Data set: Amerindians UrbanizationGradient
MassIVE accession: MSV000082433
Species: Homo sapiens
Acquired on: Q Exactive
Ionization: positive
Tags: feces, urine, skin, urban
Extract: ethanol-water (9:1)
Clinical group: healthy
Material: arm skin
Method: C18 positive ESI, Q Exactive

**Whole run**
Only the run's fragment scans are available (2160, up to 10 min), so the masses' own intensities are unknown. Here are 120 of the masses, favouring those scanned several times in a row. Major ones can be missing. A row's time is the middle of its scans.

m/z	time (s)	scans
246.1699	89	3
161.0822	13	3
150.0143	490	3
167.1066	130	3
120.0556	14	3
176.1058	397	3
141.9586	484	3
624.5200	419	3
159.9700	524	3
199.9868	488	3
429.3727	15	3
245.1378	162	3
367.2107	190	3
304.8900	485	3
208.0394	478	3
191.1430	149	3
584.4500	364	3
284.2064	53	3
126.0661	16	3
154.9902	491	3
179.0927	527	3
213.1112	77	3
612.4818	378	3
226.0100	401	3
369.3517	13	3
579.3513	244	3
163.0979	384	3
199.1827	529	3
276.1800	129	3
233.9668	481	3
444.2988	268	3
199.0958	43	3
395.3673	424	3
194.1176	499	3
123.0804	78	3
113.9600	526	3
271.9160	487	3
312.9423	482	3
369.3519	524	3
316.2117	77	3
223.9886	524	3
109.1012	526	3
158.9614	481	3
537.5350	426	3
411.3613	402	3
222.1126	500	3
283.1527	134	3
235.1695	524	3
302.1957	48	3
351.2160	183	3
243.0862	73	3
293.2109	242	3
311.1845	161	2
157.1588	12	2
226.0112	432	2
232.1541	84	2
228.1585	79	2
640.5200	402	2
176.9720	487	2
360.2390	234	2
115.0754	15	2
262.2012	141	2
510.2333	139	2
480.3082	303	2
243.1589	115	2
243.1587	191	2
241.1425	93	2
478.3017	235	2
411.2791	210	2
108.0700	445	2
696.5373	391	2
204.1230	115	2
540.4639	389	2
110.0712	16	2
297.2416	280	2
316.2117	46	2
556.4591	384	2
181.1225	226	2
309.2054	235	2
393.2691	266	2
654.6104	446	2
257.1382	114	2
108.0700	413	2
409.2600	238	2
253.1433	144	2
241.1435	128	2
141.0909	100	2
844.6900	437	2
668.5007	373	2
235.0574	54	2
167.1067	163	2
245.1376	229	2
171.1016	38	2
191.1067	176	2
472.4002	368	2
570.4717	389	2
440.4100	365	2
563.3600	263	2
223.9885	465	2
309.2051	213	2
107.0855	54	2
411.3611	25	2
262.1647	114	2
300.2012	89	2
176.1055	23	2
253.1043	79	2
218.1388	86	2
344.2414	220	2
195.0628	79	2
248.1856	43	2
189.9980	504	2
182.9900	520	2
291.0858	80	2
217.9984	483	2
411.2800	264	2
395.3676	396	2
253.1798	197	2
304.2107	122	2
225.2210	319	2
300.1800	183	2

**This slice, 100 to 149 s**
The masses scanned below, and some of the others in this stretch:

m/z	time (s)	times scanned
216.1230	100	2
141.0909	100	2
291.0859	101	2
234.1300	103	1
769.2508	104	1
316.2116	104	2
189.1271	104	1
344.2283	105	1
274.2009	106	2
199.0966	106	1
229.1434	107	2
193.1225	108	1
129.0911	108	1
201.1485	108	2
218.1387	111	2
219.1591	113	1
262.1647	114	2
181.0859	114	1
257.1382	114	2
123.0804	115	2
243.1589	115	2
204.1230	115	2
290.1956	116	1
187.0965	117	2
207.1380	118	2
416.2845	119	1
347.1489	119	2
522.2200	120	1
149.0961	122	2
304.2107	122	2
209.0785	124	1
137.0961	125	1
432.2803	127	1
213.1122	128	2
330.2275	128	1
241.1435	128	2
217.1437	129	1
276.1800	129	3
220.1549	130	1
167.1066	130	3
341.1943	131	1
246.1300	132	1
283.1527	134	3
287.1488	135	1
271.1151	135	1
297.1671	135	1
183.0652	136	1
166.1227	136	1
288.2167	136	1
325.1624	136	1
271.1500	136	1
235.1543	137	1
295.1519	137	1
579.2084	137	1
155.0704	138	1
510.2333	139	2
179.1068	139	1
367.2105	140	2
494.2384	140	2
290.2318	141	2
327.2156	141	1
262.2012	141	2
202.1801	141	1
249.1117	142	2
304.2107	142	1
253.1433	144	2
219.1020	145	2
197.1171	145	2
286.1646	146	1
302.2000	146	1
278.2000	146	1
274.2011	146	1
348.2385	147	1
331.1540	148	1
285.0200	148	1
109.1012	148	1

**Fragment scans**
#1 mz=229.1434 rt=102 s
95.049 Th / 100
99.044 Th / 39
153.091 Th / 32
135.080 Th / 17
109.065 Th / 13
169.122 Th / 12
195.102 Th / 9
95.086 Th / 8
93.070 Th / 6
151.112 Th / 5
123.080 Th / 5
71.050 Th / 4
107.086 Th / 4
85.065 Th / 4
C12H21O4+; most likely C12H20O4 as [M+H]+. No structure assigned. (p = 0.94).
Annotated peaks: 71.050 C4H7O+; 85.065 C5H9O+; 93.070 C7H9+; 95.049 C6H7O+; 95.086 C7H11+; 99.044 C5H7O2+; 107.086 C8H11+; 109.065 C7H9O+; 151.112 C10H15O+ (C2H6O3 lost); 153.091 C9H13O2+ (C3H8O2 lost); 169.122 C10H17O2+ (C2H4O2 lost); 195.102 C11H15O3+

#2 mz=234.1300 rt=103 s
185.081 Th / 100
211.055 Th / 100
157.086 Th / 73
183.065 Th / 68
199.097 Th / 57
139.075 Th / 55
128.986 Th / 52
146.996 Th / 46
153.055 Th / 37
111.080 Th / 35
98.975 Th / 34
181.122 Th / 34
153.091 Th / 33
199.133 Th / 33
No annotation.

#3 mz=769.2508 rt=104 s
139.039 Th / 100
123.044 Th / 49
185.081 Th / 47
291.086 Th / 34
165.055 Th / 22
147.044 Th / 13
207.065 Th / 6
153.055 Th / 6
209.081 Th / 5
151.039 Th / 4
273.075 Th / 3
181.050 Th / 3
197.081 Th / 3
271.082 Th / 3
Best ion formula, uncertain: C35H45O19+. (p = 0.67).
Annotated peaks: 123.044 C7H7O2+; 139.039 C7H7O3+; 147.044 C9H7O2+; 151.039 C8H7O3+; 153.055 C8H9O3+; 165.055 C9H9O3+; 185.081 C9H13O4+; 207.065 C11H11O4+; 209.081 C11H13O4+; 291.086 C15H15O6+

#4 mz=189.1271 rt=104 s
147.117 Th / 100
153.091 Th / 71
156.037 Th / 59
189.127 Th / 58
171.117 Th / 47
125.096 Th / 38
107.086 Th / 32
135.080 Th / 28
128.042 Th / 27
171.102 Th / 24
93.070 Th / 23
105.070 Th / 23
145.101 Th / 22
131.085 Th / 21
Composition C13H17O+; not identified further. (p = 0.99).
Annotated peaks: 93.070 C7H9+ (C6H8O lost); 105.070 C8H9+ (C5H8O lost); 107.086 C8H11+ (C5H6O lost); 131.085 C10H11+ (C3H6O lost); 145.101 C11H13+ (C2H4O lost); 147.117 C11H15+ (C2H2O lost); 171.117 C13H15+ (H2O lost); 189.127 C13H17O+ (precursor)

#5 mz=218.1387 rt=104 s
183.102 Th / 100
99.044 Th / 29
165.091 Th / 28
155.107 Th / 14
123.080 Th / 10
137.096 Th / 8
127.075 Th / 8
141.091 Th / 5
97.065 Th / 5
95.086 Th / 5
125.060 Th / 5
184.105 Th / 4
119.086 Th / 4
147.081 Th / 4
C10H20NO4+; most likely C10H16O4 as [M+NH4]+. No structure assigned. (p = 0.98).
Annotated peaks: 95.086 C7H11+; 97.065 C6H9O+; 99.044 C5H7O2+; 119.086 C9H11+; 125.060 C7H9O2+; 127.075 C7H11O2+ (C3H9NO2 lost); 137.096 C9H13O+; 141.091 C8H13O2+ (C2H7NO2 lost); 147.081 C10H11O+; 155.107 C9H15O2+ (CH5NO2 lost); 165.091 C10H13O2+ (2 H2O + NH3 lost); 183.102 C10H15O3+ (H2O + NH3 lost)
Candidates for C10H16O4 [M+NH4]+, with the chance of each: 6,9-dioxo-decanoic acid, CC(=O)CCC(=O)CCCCC(=O)O, p=0.18; something else, p=0.82

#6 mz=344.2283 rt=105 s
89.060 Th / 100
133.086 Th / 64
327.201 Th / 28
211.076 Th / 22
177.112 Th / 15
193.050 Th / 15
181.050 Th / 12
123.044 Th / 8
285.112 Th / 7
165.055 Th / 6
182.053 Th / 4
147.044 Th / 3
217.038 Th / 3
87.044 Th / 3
heptaethylene glycol, OCCOCCOCCOCCOCCOCCOCCO; C14H30O8, [M+NH4]+. No standard was run. (p = 0.92). Class: Organooxygen compounds.
Annotated peaks: 89.060 C4H9O2+; 123.044 C7H7O2+; 165.055 C9H9O3+; 177.112 C8H17O4+; 327.201 C14H31O8+ (NH3 lost)
Candidates for C14H30O8 [M+NH4]+, with the chance of each: heptaethylene glycol, OCCOCCOCCOCCOCCOCCOCCO, p=0.92; something else, p=0.08

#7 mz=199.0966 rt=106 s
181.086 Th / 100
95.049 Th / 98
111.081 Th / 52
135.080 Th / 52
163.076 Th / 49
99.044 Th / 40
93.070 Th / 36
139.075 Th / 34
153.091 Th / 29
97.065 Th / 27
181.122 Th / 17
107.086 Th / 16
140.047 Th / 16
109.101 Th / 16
Composition C10H15O4+; not identified further. (p = 1.00).
Annotated peaks: 93.070 C7H9+; 95.049 C6H7O+; 97.065 C6H9O+; 99.044 C5H7O2+; 107.086 C8H11+ (C2H4O4 lost); 109.101 C8H13+ (C2H2O4 lost); 111.081 C7H11O+ (C3H4O3 lost); 139.075 C8H11O2+ (C2H4O2 lost); 140.047 C7H8O3+•; 153.091 C9H13O2+ (CH2O2 lost); 163.076 C10H11O2+ (2 H2O lost); 181.086 C10H13O3+ (H2O lost)

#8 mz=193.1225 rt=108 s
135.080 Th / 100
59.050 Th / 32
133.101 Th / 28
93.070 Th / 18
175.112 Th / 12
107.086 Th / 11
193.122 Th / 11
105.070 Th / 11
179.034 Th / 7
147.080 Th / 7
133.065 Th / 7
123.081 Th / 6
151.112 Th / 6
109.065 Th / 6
Elutes with scan 1, and the two masses fit one molecule, C12H20O4, as [M+H]+ there and [M+H-2H2O]+ here. The ion is then C12H17O2+.
Annotated peaks: 59.050 C3H7O+; 93.070 C7H9+; 105.070 C8H9+ (C4H8O2 lost); 107.086 C8H11+ (C4H6O2 lost); 109.065 C7H9O+ (C5H8O lost); 133.065 C9H9O+ (C3H8O lost); 147.080 C10H11O+ (C2H6O lost); 151.112 C10H15O+ (C2H2O lost); 175.112 C12H15O+ (H2O lost); 193.122 C12H17O2+ (precursor)

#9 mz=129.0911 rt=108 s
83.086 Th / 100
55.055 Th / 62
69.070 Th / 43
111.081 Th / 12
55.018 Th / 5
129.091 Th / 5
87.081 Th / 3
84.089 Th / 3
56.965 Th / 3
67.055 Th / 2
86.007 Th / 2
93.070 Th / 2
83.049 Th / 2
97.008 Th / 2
C7H13O2+; most likely C7H12O2 as [M+H]+. No structure assigned. (p = 0.94).
Annotated peaks: 55.018 C3H3O+ (C4H10O lost); 55.055 C4H7+ (C3H6O2 lost); 69.070 C5H9+ (C2H4O2 lost); 83.086 C6H11+ (CH2O2 lost); 111.081 C7H11O+ (H2O lost); 129.091 C7H13O2+ (precursor)
Candidates for C7H12O2 [M+H]+, with the chance of each: CCC1CCCC(=O)O1, p=0.04; 4-butan-2-yloxetan-2-one, CCC(C)C1CC(=O)O1, p=0.04; CC1CCC(=O)OC1C, p=0.04; something else, p=0.88

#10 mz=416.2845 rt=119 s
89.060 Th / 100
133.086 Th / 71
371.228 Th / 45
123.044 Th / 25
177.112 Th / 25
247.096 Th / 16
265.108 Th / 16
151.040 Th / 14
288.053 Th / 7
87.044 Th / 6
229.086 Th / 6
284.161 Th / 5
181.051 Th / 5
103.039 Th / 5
Best ion formula, uncertain: C18H42NO9+. (p = 0.63).
Annotated peaks: 87.044 C4H7O2+; 89.060 C4H9O2+; 103.039 C4H7O3+; 123.044 C7H7O2+; 151.040 C8H7O3+; 177.112 C8H17O4+; 181.051 C9H9O4+; 371.228 C16H35O9+ (C2H7N lost)
Candidates for C18H38O9 [M+NH4]+, with the chance of each: 3,6,9,12,15,18,21,24-octaoxahexacosan-1-ol, CCOCCOCCOCCOCCOCCOCCOCCOCCO, p=0.19; something else, p=0.81

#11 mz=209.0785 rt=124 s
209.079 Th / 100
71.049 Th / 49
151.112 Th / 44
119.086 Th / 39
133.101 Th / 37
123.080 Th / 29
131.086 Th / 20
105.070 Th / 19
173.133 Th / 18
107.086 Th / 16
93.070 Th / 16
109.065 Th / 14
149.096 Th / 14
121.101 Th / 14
Low-mass fragments fit 107.086 C8H11+, 93.070 C7H9+, 71.049 C4H7O+.

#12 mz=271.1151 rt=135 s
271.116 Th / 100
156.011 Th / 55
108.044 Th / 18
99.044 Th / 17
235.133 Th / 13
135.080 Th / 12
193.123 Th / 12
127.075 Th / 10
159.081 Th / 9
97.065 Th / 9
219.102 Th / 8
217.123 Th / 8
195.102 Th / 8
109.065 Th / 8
Best ion formula, uncertain: C11H20NaO6+. Another ion of the same compound would help confirm this. (p = 0.85).
Annotated peaks: 97.065 C6H9O+; 99.044 C5H7O2+; 109.065 C7H9O+; 127.075 C7H11O2+; 195.102 C11H15O3+; 271.116 C11H20NaO6+ (precursor)

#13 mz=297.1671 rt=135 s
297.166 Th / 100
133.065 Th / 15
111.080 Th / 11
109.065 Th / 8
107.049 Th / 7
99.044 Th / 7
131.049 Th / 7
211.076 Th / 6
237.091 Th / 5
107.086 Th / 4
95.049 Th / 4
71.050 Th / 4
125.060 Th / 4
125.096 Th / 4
Ranked ion formulas (unconfirmed): C14H26NaO5+, score 0.20. Low-mass fragments fit 107.086 C8H11+, 71.050 C4H7O+.

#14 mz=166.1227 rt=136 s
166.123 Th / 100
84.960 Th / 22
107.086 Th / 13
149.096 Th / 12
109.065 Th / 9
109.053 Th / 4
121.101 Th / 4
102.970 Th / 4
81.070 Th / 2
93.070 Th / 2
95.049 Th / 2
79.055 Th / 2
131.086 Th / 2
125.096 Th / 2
Composition C10H16NO+; not identified further. (p = 0.93).
Annotated peaks: 79.055 C6H7+ (C4H9NO lost); 81.070 C6H9+ (C4H7NO lost); 93.070 C7H9+ (C3H7NO lost); 95.049 C6H7O+ (C4H9N lost); 107.086 C8H11+ (C2H5NO lost); 109.053 C6H7NO+•; 109.065 C7H9O+ (C3H7N lost); 131.086 C10H11+ (H2O + NH3 lost); 166.123 C10H16NO+ (precursor)

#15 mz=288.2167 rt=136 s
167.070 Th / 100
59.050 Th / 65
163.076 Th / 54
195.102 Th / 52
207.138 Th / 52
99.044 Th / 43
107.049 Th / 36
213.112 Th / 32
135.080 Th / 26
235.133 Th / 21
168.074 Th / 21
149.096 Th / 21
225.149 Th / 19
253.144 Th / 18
C15H30NO4+; most likely C15H26O4 as [M+NH4]+. No structure assigned. This scan alone may not settle the call. (p = 0.75).
Annotated peaks: 59.050 C3H7O+; 99.044 C5H7O2+; 107.049 C7H7O+; 207.138 C13H19O2+; 225.149 C13H21O3+

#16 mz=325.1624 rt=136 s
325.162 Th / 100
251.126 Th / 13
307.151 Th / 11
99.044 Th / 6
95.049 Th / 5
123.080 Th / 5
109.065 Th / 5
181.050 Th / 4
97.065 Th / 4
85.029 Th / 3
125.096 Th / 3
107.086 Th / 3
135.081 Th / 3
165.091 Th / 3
C15H26NaO6+; most likely C15H26O6 as [M+Na]+. No structure assigned. (p = 0.89).
Annotated peaks: 85.029 C4H5O2+; 95.049 C6H7O+; 97.065 C6H9O+; 99.044 C5H7O2+; 107.086 C8H11+; 109.065 C7H9O+; 165.091 C10H13O2+; 251.126 C12H20NaO4+ (C3H6O2 lost); 307.151 C15H24NaO5+ (H2O lost); 325.162 C15H26NaO6+ (precursor)

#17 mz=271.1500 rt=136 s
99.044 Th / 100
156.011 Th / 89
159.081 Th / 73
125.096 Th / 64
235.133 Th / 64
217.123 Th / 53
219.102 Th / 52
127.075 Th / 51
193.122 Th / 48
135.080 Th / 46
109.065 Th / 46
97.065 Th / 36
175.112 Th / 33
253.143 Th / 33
No confident match or formula.

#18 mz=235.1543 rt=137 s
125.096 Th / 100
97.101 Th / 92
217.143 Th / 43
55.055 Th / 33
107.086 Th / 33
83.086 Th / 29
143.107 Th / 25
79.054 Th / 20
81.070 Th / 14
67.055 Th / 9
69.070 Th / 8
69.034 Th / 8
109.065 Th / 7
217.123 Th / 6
A weak lead: MG 8:0;O, C11H22O5, [M+H]+. (p = 0.76).
Annotated peaks: 55.055 C4H7+; 67.055 C5H7+; 69.034 C4H5O+; 69.070 C5H9+; 79.054 C6H7+; 81.070 C6H9+; 83.086 C6H11+; 97.101 C7H13+; 107.086 C8H11+; 109.065 C7H9O+; 143.107 C8H15O2+ (C3H8O3 lost); 217.143 C11H21O4+ (H2O lost)

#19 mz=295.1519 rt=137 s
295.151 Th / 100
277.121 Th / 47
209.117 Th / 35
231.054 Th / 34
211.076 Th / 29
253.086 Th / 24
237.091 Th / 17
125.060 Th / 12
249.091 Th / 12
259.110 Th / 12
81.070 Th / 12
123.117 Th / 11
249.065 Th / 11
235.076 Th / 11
Best ion formula, uncertain: C14H24NaO5+. This scan alone may not settle the call. Some main peaks are unassigned, so the spectrum may be mixed.

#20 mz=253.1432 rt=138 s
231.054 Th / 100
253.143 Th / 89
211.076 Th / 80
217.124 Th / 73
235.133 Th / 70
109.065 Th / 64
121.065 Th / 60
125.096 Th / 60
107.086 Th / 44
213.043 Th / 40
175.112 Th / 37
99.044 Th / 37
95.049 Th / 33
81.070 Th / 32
Composition C14H21O4+; not identified further. (p = 0.99).
Annotated peaks: 81.070 C6H9+; 95.049 C6H7O+; 99.044 C5H7O2+; 107.086 C8H11+; 109.065 C7H9O+; 121.065 C8H9O+; 175.112 C12H15O+ (C2H6O3 lost); 217.124 C14H17O2+ (2 H2O lost); 235.133 C14H19O3+ (H2O lost); 253.143 C14H21O4+ (precursor)

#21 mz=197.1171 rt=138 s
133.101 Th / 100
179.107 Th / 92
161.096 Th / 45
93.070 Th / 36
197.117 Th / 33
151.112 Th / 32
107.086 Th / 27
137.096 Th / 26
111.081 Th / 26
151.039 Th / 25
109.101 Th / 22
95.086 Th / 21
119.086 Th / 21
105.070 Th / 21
[M+H]+ of C11H16O3, probably Loliolide, CC1(C)CC(O)CC2(C)OC(=O)C=C12. (p = 0.80).
Annotated peaks: 93.070 C7H9+; 95.086 C7H11+; 105.070 C8H9+ (C3H8O3 lost); 107.086 C8H11+ (C3H6O3 lost); 109.101 C8H13+ (C3H4O3 lost); 111.081 C7H11O+ (C4H6O2 lost); 119.086 C9H11+ (C2H6O3 lost); 137.096 C9H13O+ (C2H4O2 lost); 151.112 C10H15O+ (CH2O2 lost); 161.096 C11H13O+ (2 H2O lost); 179.107 C11H15O2+ (H2O lost); 197.117 C11H17O3+ (precursor)
Candidates for C11H16O3 [M+H]+, with the chance of each: Loliolide, CC1(C)CC(O)CC2(C)OC(=O)C=C12, p=0.80; something else, p=0.20

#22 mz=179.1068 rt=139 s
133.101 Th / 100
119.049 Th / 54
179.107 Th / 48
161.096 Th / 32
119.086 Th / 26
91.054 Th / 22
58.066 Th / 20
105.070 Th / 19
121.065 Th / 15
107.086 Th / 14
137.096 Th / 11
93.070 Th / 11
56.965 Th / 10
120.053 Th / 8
C11H15O2+; most likely C11H14O2 as [M+H]+. No structure assigned. (p = 0.75).
Annotated peaks: 91.054 C7H7+ (C4H8O2 lost); 93.070 C7H9+ (C4H6O2 lost); 105.070 C8H9+ (C3H6O2 lost); 107.086 C8H11+ (C3H4O2 lost); 119.049 C8H7O+ (C3H8O lost); 119.086 C9H11+ (C2H4O2 lost); 121.065 C8H9O+ (C3H6O lost); 137.096 C9H13O+ (C2H2O lost); 161.096 C11H13O+ (H2O lost); 179.107 C11H15O2+ (precursor)
Candidates, with the chance of each: Loliolide, CC1(C)CC(O)CC2(C)OC(=O)C=C12 as [M+H-H2O]+, p=0.19; 4a,7-dimethyl-6,8a-dihydro-5H-chromen-2-one, CC1=CC2OC(=O)C=CC2(C)CC1 as [M+H]+, p=0.04; something else, p=0.77

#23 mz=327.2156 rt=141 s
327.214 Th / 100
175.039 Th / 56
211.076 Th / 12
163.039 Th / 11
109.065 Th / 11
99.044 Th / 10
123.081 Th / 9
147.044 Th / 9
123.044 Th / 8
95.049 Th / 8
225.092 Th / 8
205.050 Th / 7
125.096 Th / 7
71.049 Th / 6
Low-mass fragments fit 71.049 C4H7O+.

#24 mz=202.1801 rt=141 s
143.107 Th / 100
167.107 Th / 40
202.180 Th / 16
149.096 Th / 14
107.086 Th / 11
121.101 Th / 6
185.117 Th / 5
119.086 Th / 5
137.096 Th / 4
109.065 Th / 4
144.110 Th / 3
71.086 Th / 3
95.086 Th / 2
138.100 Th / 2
[M]+ of C11H24NO2, probably Hexanoylcholine, CCCCCC(=O)OCC[N+](C)(C)C. (p = 0.72).
Annotated peaks: 107.086 C8H11+; 143.107 C8H15O2+ (C3H9N lost); 202.180 C11H24NO2+ (precursor)
Candidates for C11H24NO2 [M]+, with the chance of each: Hexanoylcholine, CCCCCC(=O)OCC[N+](C)(C)C, p=0.72; something else, p=0.28

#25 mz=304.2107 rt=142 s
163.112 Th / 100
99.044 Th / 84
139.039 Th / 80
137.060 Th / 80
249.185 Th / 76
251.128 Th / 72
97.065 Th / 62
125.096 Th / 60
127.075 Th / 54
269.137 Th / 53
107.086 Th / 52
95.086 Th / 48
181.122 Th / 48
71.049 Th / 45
A weak lead: CAR 8:0;O, C15H29NO5, [M+H]+. This scan alone may not settle the call. (p = 0.55).
Annotated peaks: 71.049 C4H7O+; 95.086 C7H11+; 97.065 C6H9O+; 99.044 C5H7O2+; 107.086 C8H11+; 127.075 C7H11O2+; 137.060 C8H9O2+; 139.039 C7H7O3+; 163.112 C11H15O+

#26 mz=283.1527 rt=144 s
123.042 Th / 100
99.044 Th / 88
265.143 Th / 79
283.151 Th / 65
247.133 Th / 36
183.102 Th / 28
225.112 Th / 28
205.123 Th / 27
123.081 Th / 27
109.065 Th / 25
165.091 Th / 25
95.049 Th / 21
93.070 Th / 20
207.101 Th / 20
Precursor loses H2O to 265.143, 2 H2O to 247.133. Low-mass fragments fit 93.070 C7H9+.

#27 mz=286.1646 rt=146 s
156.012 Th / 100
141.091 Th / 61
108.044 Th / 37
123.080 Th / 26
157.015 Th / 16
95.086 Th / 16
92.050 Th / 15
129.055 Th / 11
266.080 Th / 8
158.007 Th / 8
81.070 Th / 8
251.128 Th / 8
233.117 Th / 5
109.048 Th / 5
Best ion formula, uncertain: C14H24NO5+. (p = 0.82).
Annotated peaks: 81.070 C6H9+; 95.086 C7H11+; 129.055 C6H9O3+; 141.091 C8H13O2+; 233.117 C14H17O3+ (2 H2O + NH3 lost); 251.128 C14H19O4+ (H2O + NH3 lost)

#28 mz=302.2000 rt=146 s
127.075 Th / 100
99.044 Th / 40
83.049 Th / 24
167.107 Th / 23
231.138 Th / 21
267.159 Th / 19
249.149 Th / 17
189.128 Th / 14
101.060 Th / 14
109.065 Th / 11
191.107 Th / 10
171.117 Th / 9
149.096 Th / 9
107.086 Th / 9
Low-mass fragments fit 107.086 C8H11+.

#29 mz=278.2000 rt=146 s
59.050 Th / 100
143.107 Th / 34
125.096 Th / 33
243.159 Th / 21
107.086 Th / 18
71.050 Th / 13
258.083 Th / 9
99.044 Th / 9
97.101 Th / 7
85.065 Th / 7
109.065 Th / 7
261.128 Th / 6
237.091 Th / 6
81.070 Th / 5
Low-mass fragments fit 97.101 C7H13+, 71.050 C4H7O+, 59.050 C3H7O+.

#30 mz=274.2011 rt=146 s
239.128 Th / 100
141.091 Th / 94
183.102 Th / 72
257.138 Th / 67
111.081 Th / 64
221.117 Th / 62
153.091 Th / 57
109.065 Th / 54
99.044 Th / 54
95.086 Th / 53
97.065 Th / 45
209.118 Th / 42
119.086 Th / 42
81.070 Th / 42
Best ion formula, uncertain: C14H28NO4+. (p = 0.81).
Annotated peaks: 81.070 C6H9+; 95.086 C7H11+; 97.065 C6H9O+; 99.044 C5H7O2+; 109.065 C7H9O+; 111.081 C7H11O+; 119.086 C9H11+; 141.091 C8H13O2+

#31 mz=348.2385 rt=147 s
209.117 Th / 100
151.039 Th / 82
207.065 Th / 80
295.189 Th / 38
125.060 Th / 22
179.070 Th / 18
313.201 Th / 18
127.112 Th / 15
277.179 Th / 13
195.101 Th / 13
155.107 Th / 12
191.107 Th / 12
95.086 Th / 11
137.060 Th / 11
C17H34NO6+; most likely C17H30O6 as [M+NH4]+. No structure assigned. (p = 0.81).
Annotated peaks: 95.086 C7H11+; 125.060 C7H9O2+; 127.112 C8H15O+; 137.060 C8H9O2+; 151.039 C8H7O3+; 155.107 C9H15O2+; 179.070 C10H11O3+; 191.107 C12H15O2+; 277.179 C17H25O3+; 295.189 C17H27O4+ (2 H2O + NH3 lost); 313.201 C17H29O5+ (H2O + NH3 lost)

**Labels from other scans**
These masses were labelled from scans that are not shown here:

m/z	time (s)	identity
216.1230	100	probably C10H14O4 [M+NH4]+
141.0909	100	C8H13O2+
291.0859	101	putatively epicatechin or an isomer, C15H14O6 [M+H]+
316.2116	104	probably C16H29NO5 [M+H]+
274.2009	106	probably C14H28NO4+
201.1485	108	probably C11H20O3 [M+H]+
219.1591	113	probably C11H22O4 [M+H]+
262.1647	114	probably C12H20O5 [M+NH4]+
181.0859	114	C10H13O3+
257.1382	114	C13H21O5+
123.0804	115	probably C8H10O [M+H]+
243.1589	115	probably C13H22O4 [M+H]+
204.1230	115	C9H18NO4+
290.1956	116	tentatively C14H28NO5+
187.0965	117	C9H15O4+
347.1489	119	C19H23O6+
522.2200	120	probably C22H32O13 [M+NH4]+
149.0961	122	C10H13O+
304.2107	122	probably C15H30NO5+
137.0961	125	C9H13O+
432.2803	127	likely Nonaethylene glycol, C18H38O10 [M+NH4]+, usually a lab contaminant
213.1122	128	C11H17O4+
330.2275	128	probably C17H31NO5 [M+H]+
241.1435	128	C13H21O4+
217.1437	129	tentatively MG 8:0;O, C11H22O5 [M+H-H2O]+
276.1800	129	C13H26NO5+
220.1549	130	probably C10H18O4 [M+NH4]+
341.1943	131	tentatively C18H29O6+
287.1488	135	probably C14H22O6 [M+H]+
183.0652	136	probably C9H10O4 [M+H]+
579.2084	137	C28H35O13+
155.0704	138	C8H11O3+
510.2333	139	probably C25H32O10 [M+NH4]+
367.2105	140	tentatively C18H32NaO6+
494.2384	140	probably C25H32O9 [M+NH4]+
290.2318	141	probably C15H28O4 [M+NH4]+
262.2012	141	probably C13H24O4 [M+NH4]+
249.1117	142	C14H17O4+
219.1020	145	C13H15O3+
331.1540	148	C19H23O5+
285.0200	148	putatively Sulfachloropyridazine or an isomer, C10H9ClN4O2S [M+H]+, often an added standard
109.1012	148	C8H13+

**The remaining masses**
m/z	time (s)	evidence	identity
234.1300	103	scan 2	not assigned
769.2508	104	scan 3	tentatively C35H45O19+
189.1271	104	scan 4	C13H17O+
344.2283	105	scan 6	heptaethylene glycol, C14H30O8 [M+NH4]+, usually a lab contaminant
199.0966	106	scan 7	C10H15O4+
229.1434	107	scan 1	probably C12H20O4 [M+H]+
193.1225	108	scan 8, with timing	probably [M+H-2H2O]+ of the molecule that gives 229.1434 (C12H20O4)
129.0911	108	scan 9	probably C7H12O2 [M+H]+
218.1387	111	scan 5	probably C10H16O4 [M+NH4]+
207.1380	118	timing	probably [M+H-2H2O]+ of the molecule that gives 243.1589 (C13H22O4)
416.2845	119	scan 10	tentatively C18H42NO9+
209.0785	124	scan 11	not assigned
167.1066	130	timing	probably [M+H-2H2O]+ of the molecule that gives 220.1549 (C10H18O4)
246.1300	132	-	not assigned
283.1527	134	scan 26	not assigned
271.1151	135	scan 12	tentatively C11H20NaO6+
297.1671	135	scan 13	not assigned
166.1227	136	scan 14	C10H16NO+
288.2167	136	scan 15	probably C15H26O4 [M+NH4]+
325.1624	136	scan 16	probably C15H26O6 [M+Na]+
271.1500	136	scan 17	not assigned
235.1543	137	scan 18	tentatively MG 8:0;O, C11H22O5 [M+H]+
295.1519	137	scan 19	tentatively C14H24NaO5+ (the spectrum may be mixed)
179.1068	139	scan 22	probably C11H14O2 [M+H]+
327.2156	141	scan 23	not assigned
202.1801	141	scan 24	likely Hexanoylcholine, C11H24NO2 [M]+
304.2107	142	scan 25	tentatively CAR 8:0;O, C15H29NO5 [M+H]+
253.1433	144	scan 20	C14H21O4+
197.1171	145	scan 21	likely Loliolide, C11H16O3 [M+H]+
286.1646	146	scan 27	tentatively C14H24NO5+
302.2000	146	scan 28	not assigned
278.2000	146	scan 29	not assigned
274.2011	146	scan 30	tentatively C14H28NO4+
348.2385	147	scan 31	probably C17H30O6 [M+NH4]+

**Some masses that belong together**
- At 107 s, 2 masses probably come from one molecule, C12H20O4: 229.1434 [M+H]+ and 193.1225 [M+H-2H2O]+.
- At 115 s, 2 masses probably come from one molecule, C13H22O4: 243.1589 [M+H]+ and 207.1380 [M+H-2H2O]+.
- At 130 s, 2 masses probably come from one molecule, C10H18O4: 220.1549 [M+NH4]+ and 167.1066 [M+H-2H2O]+.